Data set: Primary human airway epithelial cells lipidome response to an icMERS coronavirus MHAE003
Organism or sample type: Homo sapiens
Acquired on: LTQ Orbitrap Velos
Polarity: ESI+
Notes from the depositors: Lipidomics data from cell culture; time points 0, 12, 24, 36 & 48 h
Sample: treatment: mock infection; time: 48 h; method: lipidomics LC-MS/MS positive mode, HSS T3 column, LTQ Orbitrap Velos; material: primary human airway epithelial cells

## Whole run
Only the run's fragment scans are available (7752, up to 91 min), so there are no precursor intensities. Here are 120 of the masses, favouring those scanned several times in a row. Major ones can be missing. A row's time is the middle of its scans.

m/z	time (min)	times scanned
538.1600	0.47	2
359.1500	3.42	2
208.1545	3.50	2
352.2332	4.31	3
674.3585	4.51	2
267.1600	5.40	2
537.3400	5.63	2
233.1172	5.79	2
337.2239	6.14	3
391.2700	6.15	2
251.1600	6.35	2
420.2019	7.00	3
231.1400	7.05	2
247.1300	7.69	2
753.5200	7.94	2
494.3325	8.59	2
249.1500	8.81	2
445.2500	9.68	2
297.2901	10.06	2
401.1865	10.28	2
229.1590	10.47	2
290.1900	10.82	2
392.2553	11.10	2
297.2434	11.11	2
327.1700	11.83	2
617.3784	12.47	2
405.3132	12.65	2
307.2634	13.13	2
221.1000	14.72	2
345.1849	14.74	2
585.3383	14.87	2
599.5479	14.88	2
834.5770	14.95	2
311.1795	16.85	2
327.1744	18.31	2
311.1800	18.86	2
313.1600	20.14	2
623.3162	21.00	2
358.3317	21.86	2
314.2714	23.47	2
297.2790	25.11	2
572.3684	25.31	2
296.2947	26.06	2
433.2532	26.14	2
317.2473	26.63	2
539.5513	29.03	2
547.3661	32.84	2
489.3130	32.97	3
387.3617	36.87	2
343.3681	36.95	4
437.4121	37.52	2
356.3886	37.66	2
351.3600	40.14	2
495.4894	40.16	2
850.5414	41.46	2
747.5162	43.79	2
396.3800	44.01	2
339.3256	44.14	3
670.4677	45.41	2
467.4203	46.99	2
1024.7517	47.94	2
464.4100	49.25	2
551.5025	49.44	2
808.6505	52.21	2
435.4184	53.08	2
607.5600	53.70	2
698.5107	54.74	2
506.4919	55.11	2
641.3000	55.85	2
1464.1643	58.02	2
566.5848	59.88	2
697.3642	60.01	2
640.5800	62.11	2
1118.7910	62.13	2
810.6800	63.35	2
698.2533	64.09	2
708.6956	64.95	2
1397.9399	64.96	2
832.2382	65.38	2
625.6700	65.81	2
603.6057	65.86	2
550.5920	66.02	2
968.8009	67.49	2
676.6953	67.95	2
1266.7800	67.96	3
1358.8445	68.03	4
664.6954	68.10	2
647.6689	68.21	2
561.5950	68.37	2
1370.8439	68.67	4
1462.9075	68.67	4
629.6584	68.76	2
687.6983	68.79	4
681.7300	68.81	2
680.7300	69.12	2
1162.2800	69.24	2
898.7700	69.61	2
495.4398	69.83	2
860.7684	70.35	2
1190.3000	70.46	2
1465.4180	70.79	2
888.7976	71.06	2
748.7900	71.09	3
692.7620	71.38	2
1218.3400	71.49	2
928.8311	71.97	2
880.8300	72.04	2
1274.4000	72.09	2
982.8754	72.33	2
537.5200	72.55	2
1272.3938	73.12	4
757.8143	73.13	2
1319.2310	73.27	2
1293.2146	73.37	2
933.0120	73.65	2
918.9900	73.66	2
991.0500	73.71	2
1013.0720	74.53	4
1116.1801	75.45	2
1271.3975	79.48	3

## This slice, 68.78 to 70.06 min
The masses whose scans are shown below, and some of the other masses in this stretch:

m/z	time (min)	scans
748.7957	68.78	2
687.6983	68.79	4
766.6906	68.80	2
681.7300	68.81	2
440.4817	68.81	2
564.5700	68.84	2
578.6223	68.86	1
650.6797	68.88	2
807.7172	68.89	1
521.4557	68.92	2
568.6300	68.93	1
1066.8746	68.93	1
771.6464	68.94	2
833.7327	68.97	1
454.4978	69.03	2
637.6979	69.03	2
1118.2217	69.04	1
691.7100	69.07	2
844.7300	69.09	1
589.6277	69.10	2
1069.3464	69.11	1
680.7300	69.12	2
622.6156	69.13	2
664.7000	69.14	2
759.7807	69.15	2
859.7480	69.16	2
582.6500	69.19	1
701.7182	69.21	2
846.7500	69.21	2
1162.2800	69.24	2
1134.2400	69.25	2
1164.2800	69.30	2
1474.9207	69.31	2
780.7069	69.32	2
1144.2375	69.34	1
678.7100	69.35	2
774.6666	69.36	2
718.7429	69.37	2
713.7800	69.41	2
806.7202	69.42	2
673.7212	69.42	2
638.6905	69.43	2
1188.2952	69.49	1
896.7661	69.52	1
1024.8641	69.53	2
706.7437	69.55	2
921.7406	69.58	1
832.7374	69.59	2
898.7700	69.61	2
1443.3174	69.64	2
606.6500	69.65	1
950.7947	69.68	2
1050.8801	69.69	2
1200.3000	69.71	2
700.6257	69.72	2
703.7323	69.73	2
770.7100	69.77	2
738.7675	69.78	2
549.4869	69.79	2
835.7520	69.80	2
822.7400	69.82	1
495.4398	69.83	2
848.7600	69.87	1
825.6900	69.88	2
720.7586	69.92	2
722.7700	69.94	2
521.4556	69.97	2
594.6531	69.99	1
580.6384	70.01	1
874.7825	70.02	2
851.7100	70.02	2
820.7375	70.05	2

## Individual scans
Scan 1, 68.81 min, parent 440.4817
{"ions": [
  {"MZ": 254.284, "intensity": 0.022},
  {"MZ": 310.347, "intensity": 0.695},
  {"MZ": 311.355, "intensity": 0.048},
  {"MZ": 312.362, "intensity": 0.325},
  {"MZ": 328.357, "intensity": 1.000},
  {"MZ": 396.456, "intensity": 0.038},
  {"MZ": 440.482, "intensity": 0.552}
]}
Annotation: The ion is C29H62NO+. (p = 1.00).
Peak assignments: 310.347 C21H44N+ | 312.362 C21H46N+ | 328.357 C21H46NO+ | 440.482 C29H62NO+ precursor

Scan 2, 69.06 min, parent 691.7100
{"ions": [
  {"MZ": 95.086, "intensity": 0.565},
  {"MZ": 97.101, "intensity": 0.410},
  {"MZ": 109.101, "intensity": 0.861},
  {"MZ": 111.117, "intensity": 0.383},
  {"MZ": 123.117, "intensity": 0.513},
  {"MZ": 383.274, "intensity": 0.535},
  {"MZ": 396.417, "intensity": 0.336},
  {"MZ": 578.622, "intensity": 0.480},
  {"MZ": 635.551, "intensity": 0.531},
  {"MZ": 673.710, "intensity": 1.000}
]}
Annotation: Fragments with one fitting formula: 123.117 C9H15+, 111.117 C8H15+, 109.101 C8H13+, 97.101 C7H13+, 95.086 C7H11+.

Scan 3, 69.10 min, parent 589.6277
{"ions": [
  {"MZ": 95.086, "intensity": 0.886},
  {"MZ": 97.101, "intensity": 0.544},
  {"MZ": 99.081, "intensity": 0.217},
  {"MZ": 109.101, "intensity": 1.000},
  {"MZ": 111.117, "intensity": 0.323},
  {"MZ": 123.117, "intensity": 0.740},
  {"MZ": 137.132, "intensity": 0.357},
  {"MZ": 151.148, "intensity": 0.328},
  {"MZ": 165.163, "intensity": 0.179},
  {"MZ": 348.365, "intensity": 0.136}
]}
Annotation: Best ion formula, uncertain: C41H81O+. (p = 0.52).
Peak assignments: 95.086 C7H11+ | 97.101 C7H13+ | 99.081 C6H11O+ | 109.101 C8H13+ | 111.117 C8H15+ | 123.117 C9H15+ | 137.132 C10H17+ | 151.148 C11H19+ | 165.163 C12H21+

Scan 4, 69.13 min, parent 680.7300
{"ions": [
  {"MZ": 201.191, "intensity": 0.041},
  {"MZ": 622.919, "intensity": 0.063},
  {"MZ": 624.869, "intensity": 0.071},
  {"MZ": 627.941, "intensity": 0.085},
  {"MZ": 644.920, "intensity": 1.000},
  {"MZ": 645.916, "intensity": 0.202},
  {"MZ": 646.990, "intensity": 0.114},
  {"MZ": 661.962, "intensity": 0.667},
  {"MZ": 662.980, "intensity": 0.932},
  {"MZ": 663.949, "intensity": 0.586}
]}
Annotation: Likely inorganic or metal-containing ion. This scan alone may not settle the call. (p = 0.78)

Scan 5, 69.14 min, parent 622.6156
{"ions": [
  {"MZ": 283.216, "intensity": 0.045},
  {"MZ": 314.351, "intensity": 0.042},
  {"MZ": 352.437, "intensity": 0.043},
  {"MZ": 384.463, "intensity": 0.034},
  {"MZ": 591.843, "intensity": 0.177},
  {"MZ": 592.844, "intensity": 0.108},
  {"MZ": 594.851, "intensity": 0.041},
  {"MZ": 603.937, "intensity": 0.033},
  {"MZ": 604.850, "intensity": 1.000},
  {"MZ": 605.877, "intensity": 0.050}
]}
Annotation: Best ion formula, uncertain: C40H80NO3+. This scan alone may not settle the call.

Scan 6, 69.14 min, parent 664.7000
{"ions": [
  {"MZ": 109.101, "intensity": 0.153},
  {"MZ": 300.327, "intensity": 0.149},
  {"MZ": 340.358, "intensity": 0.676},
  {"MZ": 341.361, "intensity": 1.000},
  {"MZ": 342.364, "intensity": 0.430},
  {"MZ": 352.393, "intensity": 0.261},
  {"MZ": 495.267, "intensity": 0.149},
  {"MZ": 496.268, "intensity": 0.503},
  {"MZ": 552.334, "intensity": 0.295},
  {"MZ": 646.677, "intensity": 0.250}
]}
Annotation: Fragments with one fitting formula: 109.101 C8H13+.

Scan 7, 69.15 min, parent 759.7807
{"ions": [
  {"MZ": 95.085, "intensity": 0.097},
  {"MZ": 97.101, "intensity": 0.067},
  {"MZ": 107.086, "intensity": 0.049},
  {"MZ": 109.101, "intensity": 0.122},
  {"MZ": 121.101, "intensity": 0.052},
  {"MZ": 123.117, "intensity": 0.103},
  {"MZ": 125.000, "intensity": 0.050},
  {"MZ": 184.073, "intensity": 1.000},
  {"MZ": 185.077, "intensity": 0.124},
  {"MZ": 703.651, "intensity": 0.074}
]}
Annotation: Fragments with one fitting formula: 123.117 C9H15+, 121.101 C9H13+, 109.101 C8H13+, 97.101 C7H13+, 95.085 C7H11+.

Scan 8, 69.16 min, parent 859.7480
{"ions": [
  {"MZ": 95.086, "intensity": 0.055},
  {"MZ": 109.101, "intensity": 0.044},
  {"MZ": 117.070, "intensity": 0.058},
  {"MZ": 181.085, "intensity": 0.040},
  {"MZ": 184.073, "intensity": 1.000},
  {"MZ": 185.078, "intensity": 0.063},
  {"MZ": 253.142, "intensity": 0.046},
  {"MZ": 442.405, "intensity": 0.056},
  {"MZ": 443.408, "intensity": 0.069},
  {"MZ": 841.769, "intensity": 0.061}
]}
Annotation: Fragments with one fitting formula: 117.070 C9H9+, 95.086 C7H11+.

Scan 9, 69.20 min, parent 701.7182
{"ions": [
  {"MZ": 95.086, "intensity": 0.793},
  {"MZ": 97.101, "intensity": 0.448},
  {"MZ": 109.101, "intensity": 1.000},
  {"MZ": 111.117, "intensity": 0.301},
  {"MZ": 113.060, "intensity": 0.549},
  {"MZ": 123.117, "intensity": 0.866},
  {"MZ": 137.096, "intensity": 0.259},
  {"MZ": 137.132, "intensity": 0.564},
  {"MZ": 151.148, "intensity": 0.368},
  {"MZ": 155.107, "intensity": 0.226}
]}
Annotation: Tentative formulas, best first: C48H93O2+, score 0.84. Under C48H93O2+: assigned product ions: 155.107 C9H15O2+, 151.148 C11H19+, 137.132 C10H17+, 137.096 C9H13O+, 123.117 C9H15+, 113.060 C6H9O2+, 111.117 C8H15+, 109.101 C8H13+, 97.101 C7H13+, 95.086 C7H11+.

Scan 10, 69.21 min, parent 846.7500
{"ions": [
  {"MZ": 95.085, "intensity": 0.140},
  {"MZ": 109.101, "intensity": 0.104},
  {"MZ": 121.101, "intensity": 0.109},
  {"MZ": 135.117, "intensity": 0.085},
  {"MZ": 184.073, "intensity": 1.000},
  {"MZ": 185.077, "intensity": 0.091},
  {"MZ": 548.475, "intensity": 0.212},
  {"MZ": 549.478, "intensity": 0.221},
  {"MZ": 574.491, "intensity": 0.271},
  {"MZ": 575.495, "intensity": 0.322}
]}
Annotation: Fragments with one fitting formula: 135.117 C10H15+, 121.101 C9H13+, 109.101 C8H13+, 95.085 C7H11+.

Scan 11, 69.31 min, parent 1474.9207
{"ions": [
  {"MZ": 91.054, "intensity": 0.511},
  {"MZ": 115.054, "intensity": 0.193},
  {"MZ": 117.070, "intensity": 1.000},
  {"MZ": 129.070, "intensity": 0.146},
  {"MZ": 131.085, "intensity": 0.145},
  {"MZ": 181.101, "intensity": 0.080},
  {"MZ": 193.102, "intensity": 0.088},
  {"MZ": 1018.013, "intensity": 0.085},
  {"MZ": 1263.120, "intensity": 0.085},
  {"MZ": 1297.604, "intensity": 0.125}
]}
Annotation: Fragments with one fitting formula: 131.085 C10H11+, 129.070 C10H9+, 117.070 C9H9+, 115.054 C9H7+, 91.054 C7H7+. Possible markers: 91.054 (benzyl or tropylium).

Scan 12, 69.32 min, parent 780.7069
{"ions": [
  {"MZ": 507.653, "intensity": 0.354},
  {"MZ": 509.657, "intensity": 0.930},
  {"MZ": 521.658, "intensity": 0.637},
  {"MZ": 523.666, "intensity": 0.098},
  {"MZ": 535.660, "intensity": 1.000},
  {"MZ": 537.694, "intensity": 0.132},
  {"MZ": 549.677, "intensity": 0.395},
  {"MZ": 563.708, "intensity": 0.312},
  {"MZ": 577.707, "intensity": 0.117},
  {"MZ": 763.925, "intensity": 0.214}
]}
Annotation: The ion is C48H94NO6+. This scan alone may not settle the call.

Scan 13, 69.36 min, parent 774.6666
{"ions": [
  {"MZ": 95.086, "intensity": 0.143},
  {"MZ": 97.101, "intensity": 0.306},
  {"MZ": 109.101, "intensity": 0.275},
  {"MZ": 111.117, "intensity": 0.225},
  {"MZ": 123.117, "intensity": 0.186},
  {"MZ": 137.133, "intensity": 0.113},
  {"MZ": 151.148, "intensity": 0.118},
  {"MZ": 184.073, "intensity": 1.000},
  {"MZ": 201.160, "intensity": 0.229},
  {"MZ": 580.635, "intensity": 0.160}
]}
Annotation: Fragments with one fitting formula: 151.148 C11H19+, 137.133 C10H17+, 123.117 C9H15+, 111.117 C8H15+, 109.101 C8H13+, 97.101 C7H13+, 95.086 C7H11+.

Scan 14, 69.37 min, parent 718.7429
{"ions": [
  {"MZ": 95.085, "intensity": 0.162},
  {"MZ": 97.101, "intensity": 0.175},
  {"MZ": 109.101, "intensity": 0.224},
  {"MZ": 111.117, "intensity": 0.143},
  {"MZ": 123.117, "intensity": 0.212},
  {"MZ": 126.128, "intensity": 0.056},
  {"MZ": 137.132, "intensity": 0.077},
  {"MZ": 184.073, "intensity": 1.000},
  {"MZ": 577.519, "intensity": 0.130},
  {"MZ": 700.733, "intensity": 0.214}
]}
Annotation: Losses from the precursor: H2O to 700.733. Fragments with one fitting formula: 137.132 C10H17+, 126.128 C8H16N+, 123.117 C9H15+, 111.117 C8H15+, 109.101 C8H13+, 97.101 C7H13+, 95.085 C7H11+.

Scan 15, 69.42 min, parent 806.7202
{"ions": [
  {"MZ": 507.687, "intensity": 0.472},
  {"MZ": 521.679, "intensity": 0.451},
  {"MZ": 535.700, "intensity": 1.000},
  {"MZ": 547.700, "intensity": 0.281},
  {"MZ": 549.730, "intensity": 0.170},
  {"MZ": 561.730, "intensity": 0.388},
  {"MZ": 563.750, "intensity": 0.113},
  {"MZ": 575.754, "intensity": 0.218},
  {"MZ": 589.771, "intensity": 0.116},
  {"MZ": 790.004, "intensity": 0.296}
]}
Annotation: The ion is C50H96NO6+. This scan alone may not settle the call.

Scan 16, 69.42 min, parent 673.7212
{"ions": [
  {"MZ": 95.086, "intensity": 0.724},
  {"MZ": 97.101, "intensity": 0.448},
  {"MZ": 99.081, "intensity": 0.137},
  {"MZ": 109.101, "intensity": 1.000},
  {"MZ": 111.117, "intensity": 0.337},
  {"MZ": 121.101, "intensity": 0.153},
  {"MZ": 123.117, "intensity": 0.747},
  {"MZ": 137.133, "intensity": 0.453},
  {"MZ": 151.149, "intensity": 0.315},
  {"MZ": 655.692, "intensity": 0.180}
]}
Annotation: Tentative formulas, best first: C47H93O+, score 0.55. The first would be C47H92O as [M+H]+. Under C47H93O+: fragment formulas: 151.149 C11H19+, 137.133 C10H17+, 123.117 C9H15+, 121.101 C9H13+, 111.117 C8H15+, 109.101 C8H13+, 99.081 C6H11O+, 97.101 C7H13+, 95.086 C7H11+.

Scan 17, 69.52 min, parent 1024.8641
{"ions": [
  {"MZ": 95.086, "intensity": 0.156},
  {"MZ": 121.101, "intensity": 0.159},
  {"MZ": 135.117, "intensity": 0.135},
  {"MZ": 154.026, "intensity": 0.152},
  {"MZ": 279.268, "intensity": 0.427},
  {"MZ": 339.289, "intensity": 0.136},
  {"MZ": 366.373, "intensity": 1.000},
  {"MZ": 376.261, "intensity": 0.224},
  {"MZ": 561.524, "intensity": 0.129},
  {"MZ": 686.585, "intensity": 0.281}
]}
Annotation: Fragments with one fitting formula: 135.117 C10H15+, 121.101 C9H13+, 95.086 C7H11+.

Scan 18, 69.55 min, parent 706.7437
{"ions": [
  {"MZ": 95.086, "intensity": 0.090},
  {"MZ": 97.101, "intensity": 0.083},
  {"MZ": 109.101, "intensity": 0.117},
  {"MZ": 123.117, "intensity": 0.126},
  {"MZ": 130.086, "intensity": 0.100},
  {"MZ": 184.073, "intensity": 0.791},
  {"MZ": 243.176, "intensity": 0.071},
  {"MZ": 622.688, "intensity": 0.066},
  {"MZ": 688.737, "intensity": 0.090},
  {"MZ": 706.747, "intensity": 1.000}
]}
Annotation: Losses from the precursor: H2O to 688.737. Fragments with one fitting formula: 123.117 C9H15+, 109.101 C8H13+, 97.101 C7H13+, 95.086 C7H11+.

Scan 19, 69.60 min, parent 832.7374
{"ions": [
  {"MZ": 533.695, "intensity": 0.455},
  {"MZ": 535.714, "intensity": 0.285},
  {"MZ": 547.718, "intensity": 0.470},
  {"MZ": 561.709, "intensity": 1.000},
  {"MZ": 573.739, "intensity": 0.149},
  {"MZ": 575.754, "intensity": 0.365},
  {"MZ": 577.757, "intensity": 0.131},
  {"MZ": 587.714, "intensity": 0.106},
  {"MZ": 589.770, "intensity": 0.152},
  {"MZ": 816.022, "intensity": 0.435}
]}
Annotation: Best ion formula, uncertain: C52H98NO6+.

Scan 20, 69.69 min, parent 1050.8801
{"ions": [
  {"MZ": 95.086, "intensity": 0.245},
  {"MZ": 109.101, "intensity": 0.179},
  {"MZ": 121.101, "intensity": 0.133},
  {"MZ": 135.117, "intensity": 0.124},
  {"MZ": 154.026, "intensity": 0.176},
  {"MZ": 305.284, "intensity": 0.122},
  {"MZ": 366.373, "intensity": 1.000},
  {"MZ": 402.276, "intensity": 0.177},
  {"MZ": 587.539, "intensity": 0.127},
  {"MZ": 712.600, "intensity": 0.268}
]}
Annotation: Fragments with one fitting formula: 135.117 C10H15+, 121.101 C9H13+, 109.101 C8H13+, 95.086 C7H11+.

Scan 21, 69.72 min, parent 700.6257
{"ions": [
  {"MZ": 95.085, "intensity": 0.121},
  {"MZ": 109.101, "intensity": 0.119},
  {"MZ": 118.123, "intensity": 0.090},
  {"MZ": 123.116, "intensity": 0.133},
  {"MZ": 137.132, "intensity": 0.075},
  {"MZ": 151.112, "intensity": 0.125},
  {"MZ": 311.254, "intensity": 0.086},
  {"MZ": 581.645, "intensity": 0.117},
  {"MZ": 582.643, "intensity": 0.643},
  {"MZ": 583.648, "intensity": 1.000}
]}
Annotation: Fragments with one fitting formula: 151.112 C10H15O+, 137.132 C10H17+, 123.116 C9H15+, 118.123 C6H16NO+, 109.101 C8H13+, 95.085 C7H11+.

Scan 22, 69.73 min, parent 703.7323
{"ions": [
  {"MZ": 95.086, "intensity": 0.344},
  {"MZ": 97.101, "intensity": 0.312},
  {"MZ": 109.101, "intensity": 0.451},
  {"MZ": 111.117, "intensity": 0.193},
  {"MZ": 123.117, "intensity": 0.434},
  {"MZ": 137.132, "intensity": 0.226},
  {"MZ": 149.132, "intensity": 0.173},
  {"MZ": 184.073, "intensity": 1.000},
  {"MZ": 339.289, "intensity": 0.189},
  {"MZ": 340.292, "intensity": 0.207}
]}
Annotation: Fragments with one fitting formula: 149.132 C11H17+, 137.132 C10H17+, 123.117 C9H15+, 111.117 C8H15+, 109.101 C8H13+, 97.101 C7H13+, 95.086 C7H11+.

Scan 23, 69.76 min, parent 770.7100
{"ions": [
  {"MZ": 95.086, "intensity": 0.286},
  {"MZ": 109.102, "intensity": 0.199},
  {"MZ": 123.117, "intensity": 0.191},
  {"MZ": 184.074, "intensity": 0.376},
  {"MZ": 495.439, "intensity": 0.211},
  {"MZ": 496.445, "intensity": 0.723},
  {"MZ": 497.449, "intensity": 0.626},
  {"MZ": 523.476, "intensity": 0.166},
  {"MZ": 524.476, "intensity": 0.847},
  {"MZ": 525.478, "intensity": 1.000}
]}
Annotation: Fragments with one fitting formula: 123.117 C9H15+, 109.102 C8H13+, 95.086 C7H11+.

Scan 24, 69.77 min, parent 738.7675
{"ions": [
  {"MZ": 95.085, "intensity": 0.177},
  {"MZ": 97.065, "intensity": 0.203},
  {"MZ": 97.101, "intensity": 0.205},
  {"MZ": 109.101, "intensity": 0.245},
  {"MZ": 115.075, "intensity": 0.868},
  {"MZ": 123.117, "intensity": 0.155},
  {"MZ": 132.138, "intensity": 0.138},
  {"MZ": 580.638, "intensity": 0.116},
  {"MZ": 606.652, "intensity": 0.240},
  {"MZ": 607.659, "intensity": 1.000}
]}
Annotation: Fragments with one fitting formula: 132.138 C7H18NO+, 123.117 C9H15+, 109.101 C8H13+, 97.101 C7H13+, 95.085 C7H11+.

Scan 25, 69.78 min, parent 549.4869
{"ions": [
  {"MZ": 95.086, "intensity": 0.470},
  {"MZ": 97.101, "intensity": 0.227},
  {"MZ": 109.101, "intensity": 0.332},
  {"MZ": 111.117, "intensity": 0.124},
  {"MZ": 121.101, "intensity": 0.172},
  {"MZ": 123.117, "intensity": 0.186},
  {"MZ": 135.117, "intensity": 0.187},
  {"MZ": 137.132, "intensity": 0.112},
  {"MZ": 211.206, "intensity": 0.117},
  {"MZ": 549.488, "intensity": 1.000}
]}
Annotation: The ion is C35H65O4+. (p = 0.99).
Peak assignments: 95.086 C7H11+ | 97.101 C7H13+ | 109.101 C8H13+ | 111.117 C8H15+ | 121.101 C9H13+ | 123.117 C9H15+ | 135.117 C10H15+ | 137.132 C10H17+ | 211.206 C14H27O+ | 549.488 C35H65O4+ precursor

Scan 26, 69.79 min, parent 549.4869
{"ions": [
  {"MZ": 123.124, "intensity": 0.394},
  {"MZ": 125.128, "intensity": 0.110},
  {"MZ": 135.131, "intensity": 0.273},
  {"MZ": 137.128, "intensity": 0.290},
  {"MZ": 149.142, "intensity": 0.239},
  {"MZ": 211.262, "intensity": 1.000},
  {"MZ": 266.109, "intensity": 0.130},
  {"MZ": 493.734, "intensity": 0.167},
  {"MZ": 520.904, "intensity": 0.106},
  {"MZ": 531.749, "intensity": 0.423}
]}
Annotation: The ion is C35H65O4+. This scan alone may not settle the call.

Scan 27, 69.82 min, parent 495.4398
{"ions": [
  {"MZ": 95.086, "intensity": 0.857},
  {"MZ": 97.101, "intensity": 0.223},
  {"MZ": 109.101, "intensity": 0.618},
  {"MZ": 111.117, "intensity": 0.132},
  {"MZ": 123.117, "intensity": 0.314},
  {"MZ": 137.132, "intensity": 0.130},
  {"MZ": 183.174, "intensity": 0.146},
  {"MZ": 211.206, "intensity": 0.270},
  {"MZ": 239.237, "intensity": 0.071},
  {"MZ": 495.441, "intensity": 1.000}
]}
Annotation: Best ion formula, uncertain: C31H59O4+.
Peak assignments: 95.086 C7H11+ | 97.101 C7H13+ | 109.101 C8H13+ | 111.117 C8H15+ | 123.117 C9H15+ | 137.132 C10H17+ | 183.174 C12H23O+ | 211.206 C14H27O+ | 239.237 C16H31O+ | 495.441 C31H59O4+ precursor

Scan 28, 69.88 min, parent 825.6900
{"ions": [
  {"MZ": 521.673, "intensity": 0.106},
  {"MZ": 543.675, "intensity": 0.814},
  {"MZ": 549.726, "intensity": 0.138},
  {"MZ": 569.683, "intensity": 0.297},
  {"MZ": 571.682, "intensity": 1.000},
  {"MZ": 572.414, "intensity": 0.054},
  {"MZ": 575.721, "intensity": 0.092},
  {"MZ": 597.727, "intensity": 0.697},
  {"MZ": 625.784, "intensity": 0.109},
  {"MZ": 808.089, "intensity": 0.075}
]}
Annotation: The ion is C51H94NaO6+. This scan alone may not settle the call.

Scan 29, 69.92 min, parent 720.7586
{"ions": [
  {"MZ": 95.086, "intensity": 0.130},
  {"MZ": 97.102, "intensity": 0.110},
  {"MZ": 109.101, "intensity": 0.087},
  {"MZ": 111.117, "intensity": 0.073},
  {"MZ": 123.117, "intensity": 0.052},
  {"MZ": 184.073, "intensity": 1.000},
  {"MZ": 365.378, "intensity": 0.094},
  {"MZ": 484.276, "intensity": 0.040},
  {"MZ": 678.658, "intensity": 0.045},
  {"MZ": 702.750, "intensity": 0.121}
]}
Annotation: Losses from the precursor: H2O to 702.750. Fragments with one fitting formula: 123.117 C9H15+, 111.117 C8H15+, 109.101 C8H13+, 97.102 C7H13+, 95.086 C7H11+.

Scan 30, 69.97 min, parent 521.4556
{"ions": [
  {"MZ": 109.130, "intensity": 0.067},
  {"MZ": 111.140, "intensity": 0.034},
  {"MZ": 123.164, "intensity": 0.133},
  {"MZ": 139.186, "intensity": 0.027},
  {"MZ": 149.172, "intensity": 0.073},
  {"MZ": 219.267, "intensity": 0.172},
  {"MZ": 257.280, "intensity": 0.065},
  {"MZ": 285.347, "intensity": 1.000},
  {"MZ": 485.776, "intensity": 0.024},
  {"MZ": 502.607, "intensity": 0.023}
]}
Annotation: The ion is C33H61O4+. This scan alone may not settle the call.

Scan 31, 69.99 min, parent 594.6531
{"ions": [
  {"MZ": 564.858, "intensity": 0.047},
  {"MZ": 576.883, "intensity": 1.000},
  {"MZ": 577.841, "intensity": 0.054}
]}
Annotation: Best ion formula, uncertain: C40H84NO+.

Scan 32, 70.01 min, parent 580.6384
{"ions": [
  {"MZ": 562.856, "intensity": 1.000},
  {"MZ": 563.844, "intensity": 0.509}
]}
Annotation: Best ion formula, uncertain: C39H82NO+.

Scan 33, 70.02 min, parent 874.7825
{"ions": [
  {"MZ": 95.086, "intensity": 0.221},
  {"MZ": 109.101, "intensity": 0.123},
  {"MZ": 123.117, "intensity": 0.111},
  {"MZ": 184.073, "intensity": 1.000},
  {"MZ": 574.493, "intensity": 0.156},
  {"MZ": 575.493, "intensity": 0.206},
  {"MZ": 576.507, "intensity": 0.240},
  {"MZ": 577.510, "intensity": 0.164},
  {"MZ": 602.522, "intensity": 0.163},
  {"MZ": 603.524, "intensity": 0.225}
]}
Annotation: Fragments with one fitting formula: 123.117 C9H15+, 109.101 C8H13+, 95.086 C7H11+.

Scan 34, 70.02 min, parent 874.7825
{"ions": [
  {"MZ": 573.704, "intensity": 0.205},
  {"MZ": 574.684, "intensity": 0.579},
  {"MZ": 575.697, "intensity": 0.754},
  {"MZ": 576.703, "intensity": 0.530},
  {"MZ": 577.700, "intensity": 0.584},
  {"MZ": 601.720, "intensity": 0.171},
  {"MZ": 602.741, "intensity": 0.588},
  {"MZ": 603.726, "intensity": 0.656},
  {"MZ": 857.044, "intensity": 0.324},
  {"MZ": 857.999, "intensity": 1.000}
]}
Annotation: Best ion formula, uncertain: C55H104NO6+. This scan alone may not settle the call.

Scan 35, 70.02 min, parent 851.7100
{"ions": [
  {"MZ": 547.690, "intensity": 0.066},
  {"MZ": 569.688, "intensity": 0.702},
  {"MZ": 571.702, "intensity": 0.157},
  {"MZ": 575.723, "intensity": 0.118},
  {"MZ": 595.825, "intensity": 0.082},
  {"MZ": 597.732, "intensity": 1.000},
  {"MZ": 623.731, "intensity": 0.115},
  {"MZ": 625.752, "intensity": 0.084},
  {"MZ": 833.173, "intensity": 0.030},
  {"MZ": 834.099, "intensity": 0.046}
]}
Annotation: The ion is C53H96NaO6+. This scan alone may not settle the call.

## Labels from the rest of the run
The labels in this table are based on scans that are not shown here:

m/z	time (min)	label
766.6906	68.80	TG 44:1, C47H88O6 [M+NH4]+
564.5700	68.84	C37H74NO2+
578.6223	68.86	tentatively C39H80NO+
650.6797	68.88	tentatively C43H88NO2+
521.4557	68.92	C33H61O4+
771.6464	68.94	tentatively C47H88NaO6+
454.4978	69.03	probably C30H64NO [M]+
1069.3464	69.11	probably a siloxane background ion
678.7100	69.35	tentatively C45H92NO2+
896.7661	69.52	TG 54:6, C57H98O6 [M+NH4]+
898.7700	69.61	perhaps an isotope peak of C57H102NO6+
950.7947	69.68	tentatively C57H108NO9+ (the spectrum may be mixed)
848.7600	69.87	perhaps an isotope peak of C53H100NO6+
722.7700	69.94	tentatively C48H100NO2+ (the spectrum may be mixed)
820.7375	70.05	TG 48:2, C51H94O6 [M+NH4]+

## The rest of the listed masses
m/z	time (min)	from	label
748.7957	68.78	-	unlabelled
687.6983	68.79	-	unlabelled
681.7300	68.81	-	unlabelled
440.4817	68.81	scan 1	C29H62NO+
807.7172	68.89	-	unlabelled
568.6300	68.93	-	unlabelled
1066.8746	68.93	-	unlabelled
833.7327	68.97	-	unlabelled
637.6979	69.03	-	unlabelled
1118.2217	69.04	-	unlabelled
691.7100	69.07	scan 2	unlabelled
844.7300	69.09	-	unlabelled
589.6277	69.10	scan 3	tentatively C41H81O+
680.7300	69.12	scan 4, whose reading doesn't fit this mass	unlabelled
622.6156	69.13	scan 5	tentatively C40H80NO3+
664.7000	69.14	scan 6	unlabelled
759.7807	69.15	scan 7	unlabelled
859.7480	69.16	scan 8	unlabelled
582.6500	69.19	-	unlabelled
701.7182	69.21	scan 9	unlabelled
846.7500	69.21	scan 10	unlabelled
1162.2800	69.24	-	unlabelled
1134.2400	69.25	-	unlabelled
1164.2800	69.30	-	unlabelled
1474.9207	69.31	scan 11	unlabelled
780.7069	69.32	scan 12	probably C48H94NO6+
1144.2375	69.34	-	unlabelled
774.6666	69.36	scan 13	unlabelled
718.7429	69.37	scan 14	unlabelled
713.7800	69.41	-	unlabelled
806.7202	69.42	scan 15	probably C50H96NO6+
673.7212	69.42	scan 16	unlabelled
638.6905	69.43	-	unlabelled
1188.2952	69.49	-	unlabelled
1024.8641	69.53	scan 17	unlabelled
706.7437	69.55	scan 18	unlabelled
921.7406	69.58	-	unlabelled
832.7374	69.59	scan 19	tentatively C52H98NO6+
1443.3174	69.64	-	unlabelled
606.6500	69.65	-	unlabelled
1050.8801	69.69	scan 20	unlabelled
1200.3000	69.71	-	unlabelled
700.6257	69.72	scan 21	unlabelled
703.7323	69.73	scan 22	unlabelled
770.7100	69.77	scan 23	unlabelled
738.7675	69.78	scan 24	unlabelled
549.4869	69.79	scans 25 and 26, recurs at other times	C35H65O4+ (perhaps background, or a peak's tail)
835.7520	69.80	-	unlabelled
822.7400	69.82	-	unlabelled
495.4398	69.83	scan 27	tentatively C31H59O4+
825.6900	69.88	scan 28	probably C51H94NaO6+
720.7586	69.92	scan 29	unlabelled
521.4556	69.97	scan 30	probably C33H61O4+
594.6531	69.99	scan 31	tentatively C40H84NO+
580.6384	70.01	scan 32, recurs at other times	tentatively C39H82NO+ (perhaps background, or a peak's tail)
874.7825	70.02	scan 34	tentatively C55H104NO6+
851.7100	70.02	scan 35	probably C53H96NaO6+